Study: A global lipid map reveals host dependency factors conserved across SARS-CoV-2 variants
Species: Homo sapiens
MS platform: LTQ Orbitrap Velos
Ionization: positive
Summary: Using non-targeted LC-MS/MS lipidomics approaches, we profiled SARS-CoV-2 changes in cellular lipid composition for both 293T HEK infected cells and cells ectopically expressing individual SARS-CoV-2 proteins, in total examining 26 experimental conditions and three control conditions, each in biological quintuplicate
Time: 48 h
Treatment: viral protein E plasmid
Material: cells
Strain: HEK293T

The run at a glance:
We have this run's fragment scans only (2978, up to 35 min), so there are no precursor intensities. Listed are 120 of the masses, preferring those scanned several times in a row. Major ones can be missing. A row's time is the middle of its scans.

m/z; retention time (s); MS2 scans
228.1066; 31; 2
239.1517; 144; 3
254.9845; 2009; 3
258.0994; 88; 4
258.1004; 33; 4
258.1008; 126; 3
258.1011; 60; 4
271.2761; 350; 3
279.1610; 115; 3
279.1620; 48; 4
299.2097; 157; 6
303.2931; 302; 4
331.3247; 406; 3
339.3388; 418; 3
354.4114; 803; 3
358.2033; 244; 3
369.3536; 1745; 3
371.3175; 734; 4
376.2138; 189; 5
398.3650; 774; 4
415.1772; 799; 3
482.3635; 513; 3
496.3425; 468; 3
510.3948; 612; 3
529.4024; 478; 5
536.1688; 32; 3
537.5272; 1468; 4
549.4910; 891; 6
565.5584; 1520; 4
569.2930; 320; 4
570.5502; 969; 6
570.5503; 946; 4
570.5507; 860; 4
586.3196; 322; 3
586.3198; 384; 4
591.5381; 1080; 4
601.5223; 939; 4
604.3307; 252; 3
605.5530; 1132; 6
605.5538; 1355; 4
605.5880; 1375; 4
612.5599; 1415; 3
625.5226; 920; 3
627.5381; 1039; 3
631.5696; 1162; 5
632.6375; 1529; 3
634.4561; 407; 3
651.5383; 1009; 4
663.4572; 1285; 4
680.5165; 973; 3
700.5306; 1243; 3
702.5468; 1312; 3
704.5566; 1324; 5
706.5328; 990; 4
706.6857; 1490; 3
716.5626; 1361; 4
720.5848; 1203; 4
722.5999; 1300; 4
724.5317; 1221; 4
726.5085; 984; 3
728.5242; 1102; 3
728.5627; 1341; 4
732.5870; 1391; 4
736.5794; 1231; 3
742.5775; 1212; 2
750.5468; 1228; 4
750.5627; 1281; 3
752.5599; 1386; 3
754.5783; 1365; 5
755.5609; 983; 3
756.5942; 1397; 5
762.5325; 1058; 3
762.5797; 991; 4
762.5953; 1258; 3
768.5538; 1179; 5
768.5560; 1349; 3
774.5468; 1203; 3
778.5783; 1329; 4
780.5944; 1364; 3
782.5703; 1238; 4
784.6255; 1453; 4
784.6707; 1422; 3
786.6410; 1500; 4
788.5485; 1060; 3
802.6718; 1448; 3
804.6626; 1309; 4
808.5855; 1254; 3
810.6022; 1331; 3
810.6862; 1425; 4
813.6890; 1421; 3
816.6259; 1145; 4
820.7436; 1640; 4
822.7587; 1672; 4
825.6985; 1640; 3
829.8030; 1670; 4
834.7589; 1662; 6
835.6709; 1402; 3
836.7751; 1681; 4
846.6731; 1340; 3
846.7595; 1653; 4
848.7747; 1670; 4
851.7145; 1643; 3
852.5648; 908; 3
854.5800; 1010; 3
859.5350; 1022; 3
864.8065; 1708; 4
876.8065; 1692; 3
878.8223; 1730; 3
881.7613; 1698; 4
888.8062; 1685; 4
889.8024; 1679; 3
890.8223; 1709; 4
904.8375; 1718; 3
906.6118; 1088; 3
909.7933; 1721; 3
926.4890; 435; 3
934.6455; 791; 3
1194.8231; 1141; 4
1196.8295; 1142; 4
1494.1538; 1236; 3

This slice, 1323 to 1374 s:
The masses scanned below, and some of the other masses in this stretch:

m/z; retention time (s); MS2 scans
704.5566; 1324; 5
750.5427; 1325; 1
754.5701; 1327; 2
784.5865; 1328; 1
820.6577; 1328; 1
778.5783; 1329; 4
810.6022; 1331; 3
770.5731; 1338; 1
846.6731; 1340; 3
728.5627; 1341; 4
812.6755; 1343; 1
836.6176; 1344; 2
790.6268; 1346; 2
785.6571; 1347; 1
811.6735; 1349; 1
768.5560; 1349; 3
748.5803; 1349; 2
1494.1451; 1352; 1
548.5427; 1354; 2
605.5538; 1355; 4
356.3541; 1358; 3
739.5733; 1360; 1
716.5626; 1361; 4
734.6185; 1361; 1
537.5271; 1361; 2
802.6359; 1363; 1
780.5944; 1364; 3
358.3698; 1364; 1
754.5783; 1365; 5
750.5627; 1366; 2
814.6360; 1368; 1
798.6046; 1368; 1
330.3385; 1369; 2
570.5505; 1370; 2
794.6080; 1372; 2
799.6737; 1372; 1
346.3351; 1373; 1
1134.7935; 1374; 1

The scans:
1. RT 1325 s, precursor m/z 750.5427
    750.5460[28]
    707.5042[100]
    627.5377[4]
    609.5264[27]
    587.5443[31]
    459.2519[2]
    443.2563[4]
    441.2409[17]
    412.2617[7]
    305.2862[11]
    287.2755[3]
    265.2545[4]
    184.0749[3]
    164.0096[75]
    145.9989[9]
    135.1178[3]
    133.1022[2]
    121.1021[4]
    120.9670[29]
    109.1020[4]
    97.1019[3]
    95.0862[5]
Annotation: Tentatively the lipid PE O-36:3 (C41H78NO7P, [M+Na]+). This ion alone may not settle the call. (p = 0.58)

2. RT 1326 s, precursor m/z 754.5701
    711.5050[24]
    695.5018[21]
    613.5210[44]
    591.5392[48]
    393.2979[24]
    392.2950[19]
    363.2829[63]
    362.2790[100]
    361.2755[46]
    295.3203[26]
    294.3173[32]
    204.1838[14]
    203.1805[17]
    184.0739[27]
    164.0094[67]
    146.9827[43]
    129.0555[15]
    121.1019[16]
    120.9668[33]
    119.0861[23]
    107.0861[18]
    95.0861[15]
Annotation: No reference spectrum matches. No confident formula. Small ions: 129.0555 C6H9O3+, 121.1019 C9H13+, 119.0861 C9H11+, 107.0861 C8H11+, 95.0861 C7H11+.

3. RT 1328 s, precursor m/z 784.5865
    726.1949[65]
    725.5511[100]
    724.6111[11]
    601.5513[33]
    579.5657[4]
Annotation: Tentatively the lipid PC 34:0 (C42H84NO8P, [M+Na]+). (p = 0.63)

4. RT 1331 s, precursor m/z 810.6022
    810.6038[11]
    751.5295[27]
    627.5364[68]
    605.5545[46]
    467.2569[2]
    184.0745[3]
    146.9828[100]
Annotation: The ion is C44H86NNaO8P+. A better scan would help confirm this. (p = 0.92)

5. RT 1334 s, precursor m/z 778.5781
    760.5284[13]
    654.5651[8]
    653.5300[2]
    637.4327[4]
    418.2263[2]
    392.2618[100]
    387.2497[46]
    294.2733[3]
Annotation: The ion is C45H81NO7P+. A better scan would help confirm this. (p = 0.96)

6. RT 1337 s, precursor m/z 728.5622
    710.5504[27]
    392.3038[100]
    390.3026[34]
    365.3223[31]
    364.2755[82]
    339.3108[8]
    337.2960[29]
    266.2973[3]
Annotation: Ion formula probably C41H79NO7P+. A better scan would help confirm this. (p = 0.80)

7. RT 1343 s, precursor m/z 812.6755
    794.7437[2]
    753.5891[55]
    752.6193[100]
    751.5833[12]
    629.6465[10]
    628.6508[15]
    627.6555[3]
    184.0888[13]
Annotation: Ion formula probably C47H92N2O6P+. What was isolated is the M+1 isotope of that ion.

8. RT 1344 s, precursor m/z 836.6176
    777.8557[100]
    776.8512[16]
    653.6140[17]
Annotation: Ion formula probably C46H88NNaO8P+. A better scan would help confirm this. Some main peaks are unassigned, so the spectrum may be mixed.

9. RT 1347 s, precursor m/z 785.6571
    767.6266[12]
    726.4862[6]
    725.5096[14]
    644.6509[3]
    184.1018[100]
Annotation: Tentatively the lipid SM 40:2;O2 (C45H89N2O6P, [M+H]+). (p = 0.63)

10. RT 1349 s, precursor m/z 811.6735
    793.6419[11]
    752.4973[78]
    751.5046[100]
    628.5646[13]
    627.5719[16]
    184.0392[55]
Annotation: Ion formula probably C47H92N2O6P+. A better scan would help confirm this. Some main peaks are unassigned, so the spectrum may be mixed.

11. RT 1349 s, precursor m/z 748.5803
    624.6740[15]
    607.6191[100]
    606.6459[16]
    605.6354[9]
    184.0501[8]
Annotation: Ion formula probably C41H81NO8P+. What was isolated is the M+2 isotope of that ion.

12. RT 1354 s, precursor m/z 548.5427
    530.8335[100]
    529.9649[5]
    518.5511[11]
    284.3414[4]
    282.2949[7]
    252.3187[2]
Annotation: The ion is C36H70NO2+. A better scan would help confirm this. Some main peaks are unassigned, so the spectrum may be mixed.

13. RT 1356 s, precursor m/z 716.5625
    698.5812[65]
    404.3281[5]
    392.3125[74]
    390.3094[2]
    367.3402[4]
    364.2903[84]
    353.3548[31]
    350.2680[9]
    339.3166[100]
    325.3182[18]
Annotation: The ion is C40H79NO7P+. A better scan would help confirm this.

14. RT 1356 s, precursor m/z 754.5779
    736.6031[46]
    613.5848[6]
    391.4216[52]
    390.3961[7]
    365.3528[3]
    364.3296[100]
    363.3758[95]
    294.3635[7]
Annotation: The ion is C43H81NO7P+. A better scan would help confirm this. Some main peaks are unassigned, so the spectrum may be mixed.

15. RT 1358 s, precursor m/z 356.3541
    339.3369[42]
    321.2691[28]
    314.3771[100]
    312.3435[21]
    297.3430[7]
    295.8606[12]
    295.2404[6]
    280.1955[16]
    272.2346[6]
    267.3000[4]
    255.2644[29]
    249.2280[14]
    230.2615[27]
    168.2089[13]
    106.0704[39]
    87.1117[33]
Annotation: The ion is C22H46NO2+. Some main peaks are unassigned, so the spectrum may be mixed.

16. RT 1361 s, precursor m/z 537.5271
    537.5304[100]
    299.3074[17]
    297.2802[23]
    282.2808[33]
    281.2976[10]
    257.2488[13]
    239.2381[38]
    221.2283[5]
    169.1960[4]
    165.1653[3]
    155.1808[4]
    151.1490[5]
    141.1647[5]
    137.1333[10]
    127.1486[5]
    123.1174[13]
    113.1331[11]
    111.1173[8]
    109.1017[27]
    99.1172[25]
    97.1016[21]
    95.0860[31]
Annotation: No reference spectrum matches. No confident formula. Small ions: 123.1174 C9H15+, 109.1017 C8H13+, 99.1172 C7H15+, 97.1016 C7H13+, 95.0860 C7H11+.

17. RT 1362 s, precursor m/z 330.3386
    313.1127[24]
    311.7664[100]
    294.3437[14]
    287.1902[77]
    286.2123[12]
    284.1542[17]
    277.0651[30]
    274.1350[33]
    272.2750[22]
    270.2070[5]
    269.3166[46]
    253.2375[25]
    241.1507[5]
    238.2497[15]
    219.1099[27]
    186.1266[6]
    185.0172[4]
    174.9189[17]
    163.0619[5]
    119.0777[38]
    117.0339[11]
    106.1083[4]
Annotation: Ion formula probably C20H44NO2+. Some main peaks are unassigned, so the spectrum may be mixed.

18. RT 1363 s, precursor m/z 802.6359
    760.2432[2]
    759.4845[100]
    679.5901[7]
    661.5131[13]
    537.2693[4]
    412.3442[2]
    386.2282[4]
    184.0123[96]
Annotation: Ion formula probably C45H89NO8P+. A better scan would help confirm this.

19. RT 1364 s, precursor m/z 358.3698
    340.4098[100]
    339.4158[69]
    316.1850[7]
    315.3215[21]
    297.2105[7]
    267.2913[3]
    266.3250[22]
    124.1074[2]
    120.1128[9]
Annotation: Ion formula probably C22H48NO2+.

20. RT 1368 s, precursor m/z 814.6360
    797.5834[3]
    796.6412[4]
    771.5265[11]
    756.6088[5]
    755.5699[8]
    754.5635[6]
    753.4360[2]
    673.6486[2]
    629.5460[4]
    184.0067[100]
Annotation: The ion is C46H89NO8P+. A better scan would help confirm this.

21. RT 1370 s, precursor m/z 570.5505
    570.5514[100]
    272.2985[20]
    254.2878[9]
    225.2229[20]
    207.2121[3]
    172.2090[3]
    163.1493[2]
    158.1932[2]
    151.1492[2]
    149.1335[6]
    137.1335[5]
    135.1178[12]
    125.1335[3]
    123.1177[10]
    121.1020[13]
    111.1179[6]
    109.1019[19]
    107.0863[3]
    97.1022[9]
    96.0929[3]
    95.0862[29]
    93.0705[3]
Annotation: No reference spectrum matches. No confident formula. Small ions: 135.1178 C10H15+, 123.1177 C9H15+, 121.1020 C9H13+, 109.1019 C8H13+, 95.0862 C7H11+.

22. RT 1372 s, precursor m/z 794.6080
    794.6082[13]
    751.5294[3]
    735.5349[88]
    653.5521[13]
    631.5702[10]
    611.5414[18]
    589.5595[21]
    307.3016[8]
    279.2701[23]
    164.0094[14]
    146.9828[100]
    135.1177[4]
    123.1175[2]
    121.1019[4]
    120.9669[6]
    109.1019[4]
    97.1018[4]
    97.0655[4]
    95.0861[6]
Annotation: Fragment formulas: 735.5349 C41H77NaO7P+, 279.2701 C19H35O+, 146.9828 C2H5NaO4P+. Tentatively the lipid PC O-36:2 (C44H86NO7P, [M+Na]+). (p = 0.64)

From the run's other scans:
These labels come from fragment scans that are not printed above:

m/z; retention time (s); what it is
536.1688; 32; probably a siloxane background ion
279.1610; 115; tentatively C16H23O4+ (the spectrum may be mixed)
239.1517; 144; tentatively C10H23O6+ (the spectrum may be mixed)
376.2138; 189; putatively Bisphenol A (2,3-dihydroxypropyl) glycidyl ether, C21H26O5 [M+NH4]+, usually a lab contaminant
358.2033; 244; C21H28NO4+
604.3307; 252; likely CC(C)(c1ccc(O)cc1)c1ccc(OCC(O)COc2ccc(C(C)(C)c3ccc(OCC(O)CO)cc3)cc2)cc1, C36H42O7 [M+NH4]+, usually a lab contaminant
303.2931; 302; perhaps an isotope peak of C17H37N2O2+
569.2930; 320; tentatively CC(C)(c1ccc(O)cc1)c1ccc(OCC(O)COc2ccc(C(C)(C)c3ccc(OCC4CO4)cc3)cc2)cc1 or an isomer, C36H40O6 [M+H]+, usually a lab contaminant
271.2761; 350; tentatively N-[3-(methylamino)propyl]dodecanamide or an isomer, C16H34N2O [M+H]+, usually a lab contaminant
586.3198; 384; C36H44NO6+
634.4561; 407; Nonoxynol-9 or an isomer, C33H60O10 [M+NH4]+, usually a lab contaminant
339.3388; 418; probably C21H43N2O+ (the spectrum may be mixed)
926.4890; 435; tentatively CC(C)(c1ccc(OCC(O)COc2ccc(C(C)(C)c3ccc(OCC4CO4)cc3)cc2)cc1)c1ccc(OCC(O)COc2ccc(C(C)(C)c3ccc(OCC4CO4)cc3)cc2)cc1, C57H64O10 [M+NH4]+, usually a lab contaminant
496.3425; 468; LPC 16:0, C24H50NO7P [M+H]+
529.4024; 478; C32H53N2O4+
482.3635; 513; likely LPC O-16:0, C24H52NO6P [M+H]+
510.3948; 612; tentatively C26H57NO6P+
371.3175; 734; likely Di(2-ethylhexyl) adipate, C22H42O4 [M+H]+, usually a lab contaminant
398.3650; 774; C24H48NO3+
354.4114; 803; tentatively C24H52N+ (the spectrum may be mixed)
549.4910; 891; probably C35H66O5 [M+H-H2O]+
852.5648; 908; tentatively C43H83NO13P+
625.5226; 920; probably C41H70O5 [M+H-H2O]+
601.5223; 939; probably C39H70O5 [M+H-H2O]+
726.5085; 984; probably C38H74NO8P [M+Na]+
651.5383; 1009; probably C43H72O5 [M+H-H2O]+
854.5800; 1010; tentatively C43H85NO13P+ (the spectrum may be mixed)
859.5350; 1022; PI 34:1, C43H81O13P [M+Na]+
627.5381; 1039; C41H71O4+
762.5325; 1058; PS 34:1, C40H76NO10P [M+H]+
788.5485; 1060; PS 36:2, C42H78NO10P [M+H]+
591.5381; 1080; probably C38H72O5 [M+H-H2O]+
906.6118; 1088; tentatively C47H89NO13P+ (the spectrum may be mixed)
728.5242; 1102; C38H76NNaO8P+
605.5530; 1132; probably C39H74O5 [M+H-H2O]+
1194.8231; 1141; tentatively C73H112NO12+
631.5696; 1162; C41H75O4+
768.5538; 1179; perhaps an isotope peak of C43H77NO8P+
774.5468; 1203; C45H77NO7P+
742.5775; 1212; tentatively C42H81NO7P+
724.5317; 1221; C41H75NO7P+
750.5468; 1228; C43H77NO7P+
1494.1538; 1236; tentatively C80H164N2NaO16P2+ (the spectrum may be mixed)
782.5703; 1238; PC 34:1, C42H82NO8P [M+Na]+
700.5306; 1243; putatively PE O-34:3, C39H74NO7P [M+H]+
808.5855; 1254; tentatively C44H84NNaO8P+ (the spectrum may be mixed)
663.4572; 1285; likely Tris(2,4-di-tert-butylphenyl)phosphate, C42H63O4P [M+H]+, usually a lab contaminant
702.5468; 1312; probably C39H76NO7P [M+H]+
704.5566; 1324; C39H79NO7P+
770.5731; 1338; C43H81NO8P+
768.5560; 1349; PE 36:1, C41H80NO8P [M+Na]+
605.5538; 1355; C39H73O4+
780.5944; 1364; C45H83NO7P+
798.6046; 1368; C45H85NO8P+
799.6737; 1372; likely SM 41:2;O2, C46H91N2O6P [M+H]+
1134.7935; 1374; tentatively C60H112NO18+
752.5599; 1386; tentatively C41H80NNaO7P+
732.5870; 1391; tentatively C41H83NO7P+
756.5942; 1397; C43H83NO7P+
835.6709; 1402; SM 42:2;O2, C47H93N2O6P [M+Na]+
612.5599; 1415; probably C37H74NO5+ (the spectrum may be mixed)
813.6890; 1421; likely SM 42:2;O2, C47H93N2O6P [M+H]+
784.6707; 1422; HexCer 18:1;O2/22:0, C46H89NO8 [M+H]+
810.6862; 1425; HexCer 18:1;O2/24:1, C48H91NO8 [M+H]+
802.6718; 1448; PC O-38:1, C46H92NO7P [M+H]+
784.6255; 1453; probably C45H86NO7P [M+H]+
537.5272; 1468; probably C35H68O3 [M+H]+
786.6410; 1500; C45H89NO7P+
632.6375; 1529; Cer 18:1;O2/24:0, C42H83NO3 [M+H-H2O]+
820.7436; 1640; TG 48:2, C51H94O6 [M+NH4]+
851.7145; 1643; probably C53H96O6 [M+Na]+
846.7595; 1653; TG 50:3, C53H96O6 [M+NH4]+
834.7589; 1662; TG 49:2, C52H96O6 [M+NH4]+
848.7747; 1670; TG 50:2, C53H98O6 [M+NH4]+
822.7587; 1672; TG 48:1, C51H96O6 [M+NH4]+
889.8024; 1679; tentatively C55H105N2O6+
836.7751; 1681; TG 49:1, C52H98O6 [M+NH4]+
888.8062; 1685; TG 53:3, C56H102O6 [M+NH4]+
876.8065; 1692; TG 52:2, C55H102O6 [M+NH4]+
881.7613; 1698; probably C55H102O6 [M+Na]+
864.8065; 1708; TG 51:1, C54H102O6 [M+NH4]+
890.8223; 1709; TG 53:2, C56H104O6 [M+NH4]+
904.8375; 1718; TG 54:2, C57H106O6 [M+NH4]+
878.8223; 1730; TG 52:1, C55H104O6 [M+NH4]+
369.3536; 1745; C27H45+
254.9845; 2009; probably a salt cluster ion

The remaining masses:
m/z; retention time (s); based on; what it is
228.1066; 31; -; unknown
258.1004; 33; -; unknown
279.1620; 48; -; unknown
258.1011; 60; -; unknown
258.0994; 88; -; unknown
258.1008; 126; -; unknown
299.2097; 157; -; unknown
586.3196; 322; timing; probably [M+NH4]+ of the molecule that gives 569.2930 (C36H40O6), usually a lab contaminant
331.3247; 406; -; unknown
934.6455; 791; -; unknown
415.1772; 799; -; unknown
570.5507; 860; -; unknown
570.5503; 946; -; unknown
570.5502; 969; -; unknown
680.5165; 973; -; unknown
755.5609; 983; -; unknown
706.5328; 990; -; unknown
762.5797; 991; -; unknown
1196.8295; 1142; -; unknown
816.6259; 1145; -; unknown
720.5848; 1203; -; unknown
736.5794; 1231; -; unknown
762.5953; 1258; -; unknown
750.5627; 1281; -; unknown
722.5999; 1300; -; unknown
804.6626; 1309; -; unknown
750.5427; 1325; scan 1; tentatively PE O-36:3, C41H78NO7P [M+Na]+
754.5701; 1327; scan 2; unknown
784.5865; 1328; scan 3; tentatively PC 34:0, C42H84NO8P [M+Na]+
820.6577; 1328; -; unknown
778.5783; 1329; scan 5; probably C45H81NO7P+
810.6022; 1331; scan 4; probably C44H86NNaO8P+
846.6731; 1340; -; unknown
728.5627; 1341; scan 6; tentatively C41H79NO7P+
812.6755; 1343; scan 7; perhaps an isotope peak of C47H92N2O6P+
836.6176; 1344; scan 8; tentatively C46H88NNaO8P+ (the spectrum may be mixed)
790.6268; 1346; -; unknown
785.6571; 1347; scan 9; tentatively SM 40:2;O2, C45H89N2O6P [M+H]+
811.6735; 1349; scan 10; tentatively C47H92N2O6P+ (the spectrum may be mixed)
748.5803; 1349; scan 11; perhaps an isotope peak of C41H81NO8P+
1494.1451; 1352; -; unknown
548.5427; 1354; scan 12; probably C36H70NO2+ (the spectrum may be mixed)
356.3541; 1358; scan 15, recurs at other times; probably C22H46NO2+ (the spectrum may be mixed) (perhaps background, or a peak's tail)
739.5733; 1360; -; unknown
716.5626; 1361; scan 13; probably C40H79NO7P+
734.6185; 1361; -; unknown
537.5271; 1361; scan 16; unknown
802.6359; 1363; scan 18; tentatively C45H89NO8P+
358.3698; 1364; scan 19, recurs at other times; tentatively C22H48NO2+ (perhaps background, or a peak's tail)
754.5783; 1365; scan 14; probably C43H81NO7P+ (the spectrum may be mixed)
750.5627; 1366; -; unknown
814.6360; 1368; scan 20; probably C46H89NO8P+
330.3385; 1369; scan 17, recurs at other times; tentatively C20H44NO2+ (the spectrum may be mixed) (perhaps background, or a peak's tail)
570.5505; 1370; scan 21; unknown
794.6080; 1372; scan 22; tentatively PC O-36:2, C44H86NO7P [M+Na]+
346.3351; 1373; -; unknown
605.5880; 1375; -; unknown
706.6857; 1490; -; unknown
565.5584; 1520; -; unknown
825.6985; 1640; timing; probably [M+Na]+ of the molecule that gives 820.7436 (TG 48:2)
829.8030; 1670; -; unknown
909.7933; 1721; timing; probably [M+Na]+ of the molecule that gives 904.8375 (TG 54:2)

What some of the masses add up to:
- At 320 s, 2 masses probably come from one molecule, tentatively CC(C)(c1ccc(O)cc1)c1ccc(OCC(O)COc2ccc(C(C)(C)c3ccc(OCC4CO4)cc3)cc2)cc1 or an isomer (C36H40O6), usually a lab contaminant: 569.2930 [M+H]+ and 586.3196 [M+NH4]+.
- At 1640 s, 2 masses probably come from one molecule, TG 48:2 (C51H94O6): 820.7436 [M+NH4]+ and 825.6985 [M+Na]+.
- At 1718 s, 2 masses probably come from one molecule, TG 54:2 (C57H106O6): 904.8375 [M+NH4]+ and 909.7933 [M+Na]+.